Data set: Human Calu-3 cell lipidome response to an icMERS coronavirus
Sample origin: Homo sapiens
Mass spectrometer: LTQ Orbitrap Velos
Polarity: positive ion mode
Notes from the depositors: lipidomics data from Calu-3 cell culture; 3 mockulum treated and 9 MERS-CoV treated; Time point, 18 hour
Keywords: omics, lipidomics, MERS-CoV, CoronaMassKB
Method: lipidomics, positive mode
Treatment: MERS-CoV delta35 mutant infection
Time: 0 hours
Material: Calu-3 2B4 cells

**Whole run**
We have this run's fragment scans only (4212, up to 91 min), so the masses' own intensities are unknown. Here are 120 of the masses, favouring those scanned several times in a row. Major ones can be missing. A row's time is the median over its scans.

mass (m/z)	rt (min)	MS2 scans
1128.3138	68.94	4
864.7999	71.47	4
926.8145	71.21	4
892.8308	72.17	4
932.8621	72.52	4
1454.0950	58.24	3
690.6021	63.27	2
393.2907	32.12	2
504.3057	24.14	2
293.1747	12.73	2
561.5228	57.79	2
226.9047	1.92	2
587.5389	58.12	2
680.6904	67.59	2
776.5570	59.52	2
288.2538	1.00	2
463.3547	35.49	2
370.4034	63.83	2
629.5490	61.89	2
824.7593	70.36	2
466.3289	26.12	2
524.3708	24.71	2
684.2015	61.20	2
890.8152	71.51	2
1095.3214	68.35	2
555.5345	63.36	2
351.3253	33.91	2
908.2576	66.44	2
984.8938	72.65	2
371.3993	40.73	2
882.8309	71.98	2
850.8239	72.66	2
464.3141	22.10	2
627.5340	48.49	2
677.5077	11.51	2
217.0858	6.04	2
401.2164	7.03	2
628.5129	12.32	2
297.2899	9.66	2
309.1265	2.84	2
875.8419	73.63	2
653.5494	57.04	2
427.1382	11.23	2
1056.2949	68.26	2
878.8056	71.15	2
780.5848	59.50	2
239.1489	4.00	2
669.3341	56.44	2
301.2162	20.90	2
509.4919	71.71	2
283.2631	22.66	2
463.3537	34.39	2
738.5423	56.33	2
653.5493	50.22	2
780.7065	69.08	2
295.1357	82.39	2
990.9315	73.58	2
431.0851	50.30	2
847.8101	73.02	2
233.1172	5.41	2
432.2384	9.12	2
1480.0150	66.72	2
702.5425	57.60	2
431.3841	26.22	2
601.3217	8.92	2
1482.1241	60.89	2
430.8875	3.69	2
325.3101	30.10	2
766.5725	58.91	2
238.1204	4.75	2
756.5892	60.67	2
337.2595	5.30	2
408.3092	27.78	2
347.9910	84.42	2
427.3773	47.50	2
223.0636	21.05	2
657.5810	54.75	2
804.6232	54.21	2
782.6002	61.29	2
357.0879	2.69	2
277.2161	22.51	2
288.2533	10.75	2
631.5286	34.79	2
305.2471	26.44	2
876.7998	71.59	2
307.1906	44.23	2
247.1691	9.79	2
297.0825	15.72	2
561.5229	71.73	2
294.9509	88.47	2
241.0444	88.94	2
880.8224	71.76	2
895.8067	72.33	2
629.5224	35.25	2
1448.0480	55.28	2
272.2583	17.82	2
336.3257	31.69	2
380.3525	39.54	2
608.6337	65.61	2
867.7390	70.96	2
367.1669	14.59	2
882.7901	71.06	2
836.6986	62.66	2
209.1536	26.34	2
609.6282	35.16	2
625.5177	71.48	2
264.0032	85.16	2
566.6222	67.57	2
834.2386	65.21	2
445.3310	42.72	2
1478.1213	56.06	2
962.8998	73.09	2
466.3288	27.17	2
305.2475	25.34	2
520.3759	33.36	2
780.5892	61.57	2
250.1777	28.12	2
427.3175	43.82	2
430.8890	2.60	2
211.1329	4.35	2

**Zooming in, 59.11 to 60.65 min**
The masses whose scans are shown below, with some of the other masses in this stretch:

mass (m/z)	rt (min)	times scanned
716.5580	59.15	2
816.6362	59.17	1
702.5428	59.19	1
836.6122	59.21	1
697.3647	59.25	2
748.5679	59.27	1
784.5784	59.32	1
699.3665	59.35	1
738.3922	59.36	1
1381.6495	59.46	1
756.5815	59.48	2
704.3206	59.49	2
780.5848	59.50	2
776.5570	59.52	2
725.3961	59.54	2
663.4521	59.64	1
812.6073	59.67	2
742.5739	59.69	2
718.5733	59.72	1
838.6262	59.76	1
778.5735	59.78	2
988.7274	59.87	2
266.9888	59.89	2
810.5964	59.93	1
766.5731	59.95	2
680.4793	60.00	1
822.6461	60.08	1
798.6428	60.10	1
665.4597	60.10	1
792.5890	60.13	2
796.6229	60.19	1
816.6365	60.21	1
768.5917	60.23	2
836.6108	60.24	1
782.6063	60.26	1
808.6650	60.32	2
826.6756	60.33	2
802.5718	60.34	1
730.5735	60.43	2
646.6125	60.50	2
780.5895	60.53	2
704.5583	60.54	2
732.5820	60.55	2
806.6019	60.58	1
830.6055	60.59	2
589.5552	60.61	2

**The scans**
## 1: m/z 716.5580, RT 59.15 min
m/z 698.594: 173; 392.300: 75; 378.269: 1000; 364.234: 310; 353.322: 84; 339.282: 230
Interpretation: Best ion formula, uncertain: C40H79NO7P+.

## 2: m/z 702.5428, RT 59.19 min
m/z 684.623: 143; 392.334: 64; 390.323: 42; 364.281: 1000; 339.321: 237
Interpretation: Best ion formula, uncertain: C39H77NO7P+. This scan alone may not settle the call.

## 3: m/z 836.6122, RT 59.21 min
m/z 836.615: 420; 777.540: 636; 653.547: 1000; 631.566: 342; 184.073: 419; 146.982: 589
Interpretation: C46H88NNaO8P+; most likely C46H88NO8P as [M+Na]+. No structure assigned. This scan alone may not settle the call. Confidence 0.82.
Annotated peaks:
  m/z 146.982 C2H5NaO4P+
  m/z 631.566 C41H75O4+
  m/z 777.540 C43H79NaO8P+ (loss of C3H9N)
  m/z 836.615 C46H88NNaO8P+ precursor

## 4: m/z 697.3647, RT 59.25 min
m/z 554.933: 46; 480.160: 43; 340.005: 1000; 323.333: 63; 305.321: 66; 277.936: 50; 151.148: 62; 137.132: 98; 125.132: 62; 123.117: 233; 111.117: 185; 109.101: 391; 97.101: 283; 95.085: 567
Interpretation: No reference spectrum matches. Formula: undetermined. Fragments with one fitting formula: 151.148 C11H19+, 137.132 C10H17+, 125.132 C9H17+, 123.117 C9H15+, 111.117 C8H15+, 109.101 C8H13+, 97.101 C7H13+, 95.085 C7H11+.

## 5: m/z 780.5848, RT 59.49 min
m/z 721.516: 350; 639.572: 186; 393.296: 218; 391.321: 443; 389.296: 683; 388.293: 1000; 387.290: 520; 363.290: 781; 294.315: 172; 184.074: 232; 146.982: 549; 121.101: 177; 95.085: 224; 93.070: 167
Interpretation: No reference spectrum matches. Formula: undetermined. Fragments with one fitting formula: 121.101 C9H13+, 95.085 C7H11+, 93.070 C7H9+.

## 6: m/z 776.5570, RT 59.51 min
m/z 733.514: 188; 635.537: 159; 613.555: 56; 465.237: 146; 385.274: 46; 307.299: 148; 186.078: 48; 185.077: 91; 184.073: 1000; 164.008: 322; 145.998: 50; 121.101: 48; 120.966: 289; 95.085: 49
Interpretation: Best ion formula, uncertain: C43H80NNaO7P+. Confidence 0.54.
Annotated peaks:
  m/z 95.085 C7H11+
  m/z 121.101 C9H13+
  m/z 145.998 C2H6NNaO3P+
  m/z 164.008 C2H8NNaO4P+
  m/z 307.299 C21H39O+
  m/z 385.274 C25H37O3+
  m/z 465.237 C23H39NaO6P+
  m/z 613.555 C41H73O3+
  m/z 733.514 C41H75NaO7P+ (loss of C2H5N)

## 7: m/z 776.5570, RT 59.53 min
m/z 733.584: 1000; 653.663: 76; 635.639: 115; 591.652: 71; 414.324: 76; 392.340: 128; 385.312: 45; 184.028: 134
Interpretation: Ion formula C43H80NNaO7P+; adduct and structure open. Another ion of the same compound would help confirm this.

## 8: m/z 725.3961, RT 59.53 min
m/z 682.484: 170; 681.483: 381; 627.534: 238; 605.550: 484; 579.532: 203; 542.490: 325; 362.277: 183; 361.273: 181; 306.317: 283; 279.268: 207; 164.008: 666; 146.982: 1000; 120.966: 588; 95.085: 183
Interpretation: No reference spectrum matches. Formula: undetermined. Fragments with one fitting formula: 95.085 C7H11+.

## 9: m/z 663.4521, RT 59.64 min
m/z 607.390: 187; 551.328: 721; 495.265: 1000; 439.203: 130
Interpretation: [M+H]+ of C42H63O4P; probably Tris(2,4-di-tert-butylphenyl)phosphate, CC(C)(C)c1ccc(OP(=O)(Oc2ccc(C(C)(C)C)cc2C(C)(C)C)Oc2ccc(C(C)(C)C)cc2C(C)(C)C)c(C(C)(C)C)c1 or a near isomer. Confidence 0.75.
Annotated peaks:
  m/z 439.203 C26H32O4P+
  m/z 495.265 C30H40O4P+
  m/z 551.328 C34H48O4P+
  m/z 607.390 C38H56O4P+ (loss of C4H8)
Chance of each structure for C42H63O4P [M+H]+:
  Tris(2,4-di-tert-butylphenyl)phosphate, CC(C)(C)c1ccc(OP(=O)(Oc2ccc(C(C)(C)C)cc2C(C)(C)C)Oc2ccc(C(C)(C)C)cc2C(C)(C)C)c(C(C)(C)C)c1: 40%
  tris(3,5-ditert-butylphenyl) phosphate, CC(C)(C)c1cc(OP(=O)(Oc2cc(C(C)(C)C)cc(C(C)(C)C)c2)Oc2cc(C(C)(C)C)cc(C(C)(C)C)c2)cc(C(C)(C)C)c1: 4%
  something else: 56%

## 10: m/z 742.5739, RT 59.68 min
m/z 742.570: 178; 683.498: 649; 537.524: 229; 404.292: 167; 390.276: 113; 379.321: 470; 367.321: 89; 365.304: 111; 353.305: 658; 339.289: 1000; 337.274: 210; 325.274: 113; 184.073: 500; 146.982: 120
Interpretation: Best ion formula, uncertain: C42H81NO7P+.
Annotated peaks:
  m/z 184.073 C5H15NO4P+
  m/z 325.274 C20H37O3+
  m/z 337.274 C21H37O3+
  m/z 339.289 C21H39O3+
  m/z 353.305 C22H41O3+
  m/z 365.304 C23H41O3+
  m/z 367.321 C23H43O3+
  m/z 379.321 C24H43O3+
  m/z 390.276 C20H41NO4P+
  m/z 404.292 C21H43NO4P+
  m/z 537.524 C35H69O3+
  m/z 683.498 C39H72O7P+ (loss of C3H9N)
  m/z 742.570 C42H81NO7P+ precursor

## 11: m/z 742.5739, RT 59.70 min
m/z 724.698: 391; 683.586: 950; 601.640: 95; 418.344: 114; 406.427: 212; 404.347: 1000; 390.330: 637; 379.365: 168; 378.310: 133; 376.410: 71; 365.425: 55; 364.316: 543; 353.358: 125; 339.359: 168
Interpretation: Best ion formula, uncertain: C42H81NO7P+. This scan alone may not settle the call.

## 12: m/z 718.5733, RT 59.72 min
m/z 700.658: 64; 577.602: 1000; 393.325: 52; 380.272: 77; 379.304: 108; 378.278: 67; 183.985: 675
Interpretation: Best ion formula, uncertain: C40H81NO7P+. This scan alone may not settle the call.

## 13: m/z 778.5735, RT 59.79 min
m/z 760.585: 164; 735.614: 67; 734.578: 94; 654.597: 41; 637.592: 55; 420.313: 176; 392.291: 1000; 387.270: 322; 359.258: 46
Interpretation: Best ion formula, uncertain: C45H81NO7P+. Confidence 0.76.
Annotated peaks:
  m/z 359.258 C23H35O3+
  m/z 392.291 C20H43NO4P+
  m/z 637.592 C44H77O2+

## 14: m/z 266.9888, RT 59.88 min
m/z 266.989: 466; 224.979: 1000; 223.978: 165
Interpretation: Reads as inorganic or metal-containing ion. Confidence 0.80.

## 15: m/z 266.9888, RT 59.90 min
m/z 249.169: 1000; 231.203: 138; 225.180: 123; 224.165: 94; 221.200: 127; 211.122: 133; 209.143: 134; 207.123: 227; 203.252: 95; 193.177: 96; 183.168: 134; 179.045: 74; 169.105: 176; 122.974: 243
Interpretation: Reads as inorganic or metal-containing ion. This scan alone may not settle the call. Confidence 0.78.

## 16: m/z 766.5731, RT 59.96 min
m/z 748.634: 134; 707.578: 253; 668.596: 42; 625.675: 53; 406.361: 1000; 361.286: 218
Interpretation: Best ion formula, uncertain: C44H81NO7P+.

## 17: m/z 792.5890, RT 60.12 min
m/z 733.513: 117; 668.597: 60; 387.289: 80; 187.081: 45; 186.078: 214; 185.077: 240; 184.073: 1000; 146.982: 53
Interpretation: C46H83NO7P+; most likely C46H82NO7P as [M+H]+. No structure assigned. Confidence 0.82. Likely class: Glycerophospholipids. This scan alone may not settle the call.
Annotated peaks:
  m/z 184.073 C5H15NO4P+
  m/z 387.289 C25H39O3+
  m/z 668.597 C44H78NO3+
  m/z 733.513 C43H74O7P+ (loss of C3H9N)

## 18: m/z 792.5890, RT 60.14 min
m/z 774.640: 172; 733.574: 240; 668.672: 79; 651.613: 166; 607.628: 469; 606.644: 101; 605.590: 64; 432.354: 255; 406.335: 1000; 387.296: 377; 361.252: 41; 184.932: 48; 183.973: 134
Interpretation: Best ion formula, uncertain: C46H83NO7P+.

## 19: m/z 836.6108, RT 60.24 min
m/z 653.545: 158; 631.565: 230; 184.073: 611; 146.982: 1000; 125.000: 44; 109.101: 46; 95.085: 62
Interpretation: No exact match. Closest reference: PC 34:1 ([M+Na]+ 782.5670), shifted by +54.0470 (+C4H6). Formula C46H88NO8P, [M+Na]+. The link is tentative.
Annotated peaks:
  m/z 95.085 C7H11+
  m/z 109.101 C8H13+
  m/z 146.982 C2H5NaO4P+

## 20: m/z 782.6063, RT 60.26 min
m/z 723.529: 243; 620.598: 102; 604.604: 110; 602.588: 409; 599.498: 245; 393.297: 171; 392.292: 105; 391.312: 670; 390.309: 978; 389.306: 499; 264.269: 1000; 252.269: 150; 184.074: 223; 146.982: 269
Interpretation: A weak lead: PE 40:2, C45H86NO8P, [M+H-H2O]+. This scan alone may not settle the call. Confidence 0.67.
Annotated peaks:
  m/z 184.074 C5H15NO4P+
  m/z 252.269 C17H34N+
  m/z 264.269 C18H34N+
  m/z 389.306 C25H41O3+
  m/z 392.292 C20H43NO4P+
  m/z 602.588 C40H76NO2+
  m/z 604.604 C40H78NO2+
  m/z 620.598 C40H78NO3+
  m/z 723.529 C42H76O7P+ (loss of C3H9N)

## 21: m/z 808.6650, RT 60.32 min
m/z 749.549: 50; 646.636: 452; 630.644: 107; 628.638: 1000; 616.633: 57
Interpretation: C48H90NO8+; most likely C48H89NO8 as [M+H]+. No structure assigned. Confidence 0.92. Likely class: Sphingolipids. This scan alone may not settle the call.
Annotated peaks:
  m/z 628.638 C43H82NO+

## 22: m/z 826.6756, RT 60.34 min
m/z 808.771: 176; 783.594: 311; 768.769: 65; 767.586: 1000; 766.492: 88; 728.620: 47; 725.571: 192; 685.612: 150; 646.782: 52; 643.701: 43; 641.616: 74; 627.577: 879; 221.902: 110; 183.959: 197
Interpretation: Best ion formula, uncertain: C48H92NO9+. This scan alone may not settle the call.

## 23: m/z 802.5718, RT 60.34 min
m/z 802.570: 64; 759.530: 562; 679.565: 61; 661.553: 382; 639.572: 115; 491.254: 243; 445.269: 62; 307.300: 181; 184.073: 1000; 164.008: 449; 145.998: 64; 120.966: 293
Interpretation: Best ion formula, uncertain: C45H82NNaO7P+. Confidence 0.88.
Annotated peaks:
  m/z 145.998 C2H6NNaO3P+
  m/z 164.008 C2H8NNaO4P+
  m/z 307.300 C21H39O+
  m/z 491.254 C25H41NaO6P+
  m/z 639.572 C43H75O3+
  m/z 759.530 C43H77NaO7P+ (loss of C2H5N)
  m/z 802.570 C45H82NNaO7P+ precursor

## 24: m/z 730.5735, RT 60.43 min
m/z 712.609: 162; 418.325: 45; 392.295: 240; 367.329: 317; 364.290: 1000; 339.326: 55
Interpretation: Best ion formula, uncertain: C41H81NO7P+. Confidence 0.86.
Annotated peaks:
  m/z 339.326 C22H43O2+
  m/z 392.295 C27H38NO+

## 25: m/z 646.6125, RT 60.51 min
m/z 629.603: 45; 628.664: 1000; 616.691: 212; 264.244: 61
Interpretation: Reads as inorganic or metal-containing ion. Confidence 0.80.

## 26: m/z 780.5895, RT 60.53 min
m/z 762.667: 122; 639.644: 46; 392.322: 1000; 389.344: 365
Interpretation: Ion formula C45H83NO7P+; adduct and structure open. This scan alone may not settle the call.

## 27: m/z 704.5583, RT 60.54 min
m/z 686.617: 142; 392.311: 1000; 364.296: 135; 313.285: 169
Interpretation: Ion formula C39H79NO7P+; adduct and structure open. This scan alone may not settle the call.

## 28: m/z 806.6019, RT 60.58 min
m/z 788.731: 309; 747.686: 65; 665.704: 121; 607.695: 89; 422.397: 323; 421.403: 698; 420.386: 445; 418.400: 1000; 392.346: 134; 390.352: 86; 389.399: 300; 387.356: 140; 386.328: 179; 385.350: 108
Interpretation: Best ion formula, uncertain: C47H85NO7P+. This scan alone may not settle the call.

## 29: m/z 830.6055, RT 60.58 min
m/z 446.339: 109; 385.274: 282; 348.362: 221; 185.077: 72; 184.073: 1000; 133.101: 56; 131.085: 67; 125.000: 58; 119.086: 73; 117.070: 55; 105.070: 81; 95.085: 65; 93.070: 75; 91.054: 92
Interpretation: Ion formula C49H85NO7P+; adduct and structure open. Confidence 0.99. Likely class: Glycerophospholipids.
Annotated peaks:
  m/z 91.054 C7H7+
  m/z 93.070 C7H9+
  m/z 95.085 C7H11+
  m/z 105.070 C8H9+
  m/z 117.070 C9H9+
  m/z 119.086 C9H11+
  m/z 125.000 C2H6O4P+
  m/z 131.085 C10H11+
  m/z 133.101 C10H13+
  m/z 184.073 C5H15NO4P+
  m/z 348.362 C24H46N+
  m/z 385.274 C25H37O3+
  m/z 446.339 C24H49NO4P+

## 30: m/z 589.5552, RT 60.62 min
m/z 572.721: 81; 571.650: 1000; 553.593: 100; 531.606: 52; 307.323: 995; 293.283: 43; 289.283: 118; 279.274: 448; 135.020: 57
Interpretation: Ion formula C39H73O3+; adduct and structure open. This scan alone may not settle the call. Some main peaks are unassigned, so the spectrum may be mixed.

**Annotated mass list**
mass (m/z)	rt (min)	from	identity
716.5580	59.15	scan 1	tentatively C40H79NO7P+
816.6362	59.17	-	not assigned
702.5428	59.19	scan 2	tentatively C39H77NO7P+
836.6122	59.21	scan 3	probably C46H88NO8P [M+Na]+
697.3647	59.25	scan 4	not assigned
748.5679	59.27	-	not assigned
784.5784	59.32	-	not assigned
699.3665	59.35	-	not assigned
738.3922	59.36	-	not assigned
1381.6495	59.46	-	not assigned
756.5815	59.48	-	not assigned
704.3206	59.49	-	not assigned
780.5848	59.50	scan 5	not assigned
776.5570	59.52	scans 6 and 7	tentatively C43H80NNaO7P+
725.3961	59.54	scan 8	not assigned
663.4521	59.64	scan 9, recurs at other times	likely Tris(2,4-di-tert-butylphenyl)phosphate or an isomer, C42H63O4P [M+H]+, usually a lab contaminant (perhaps background, or a peak's tail)
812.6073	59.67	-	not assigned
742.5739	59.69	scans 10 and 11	tentatively C42H81NO7P+
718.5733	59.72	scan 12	tentatively C40H81NO7P+
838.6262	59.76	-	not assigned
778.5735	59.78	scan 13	tentatively C45H81NO7P+
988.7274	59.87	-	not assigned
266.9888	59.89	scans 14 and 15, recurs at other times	probably an inorganic or metal-containing ion (perhaps background, or a peak's tail)
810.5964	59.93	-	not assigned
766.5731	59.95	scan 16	tentatively C44H81NO7P+
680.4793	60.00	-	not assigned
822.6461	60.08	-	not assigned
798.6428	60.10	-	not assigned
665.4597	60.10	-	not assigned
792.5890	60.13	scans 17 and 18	probably C46H82NO7P [M+H]+
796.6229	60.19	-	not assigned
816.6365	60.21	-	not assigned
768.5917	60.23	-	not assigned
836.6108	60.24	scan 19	probably C46H88NO8P [M+Na]+
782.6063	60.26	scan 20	tentatively PE 40:2, C45H86NO8P [M+H-H2O]+
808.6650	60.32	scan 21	probably C48H89NO8 [M+H]+
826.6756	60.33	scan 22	tentatively C48H92NO9+
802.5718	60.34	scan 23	tentatively C45H82NNaO7P+
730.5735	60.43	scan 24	tentatively C41H81NO7P+
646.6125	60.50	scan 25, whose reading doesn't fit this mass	not assigned
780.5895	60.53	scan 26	probably C45H83NO7P+
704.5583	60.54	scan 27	probably C39H79NO7P+
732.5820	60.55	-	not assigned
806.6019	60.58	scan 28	tentatively C47H85NO7P+
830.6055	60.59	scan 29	C49H85NO7P+
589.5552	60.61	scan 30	probably C39H73O3+ (the spectrum may be mixed)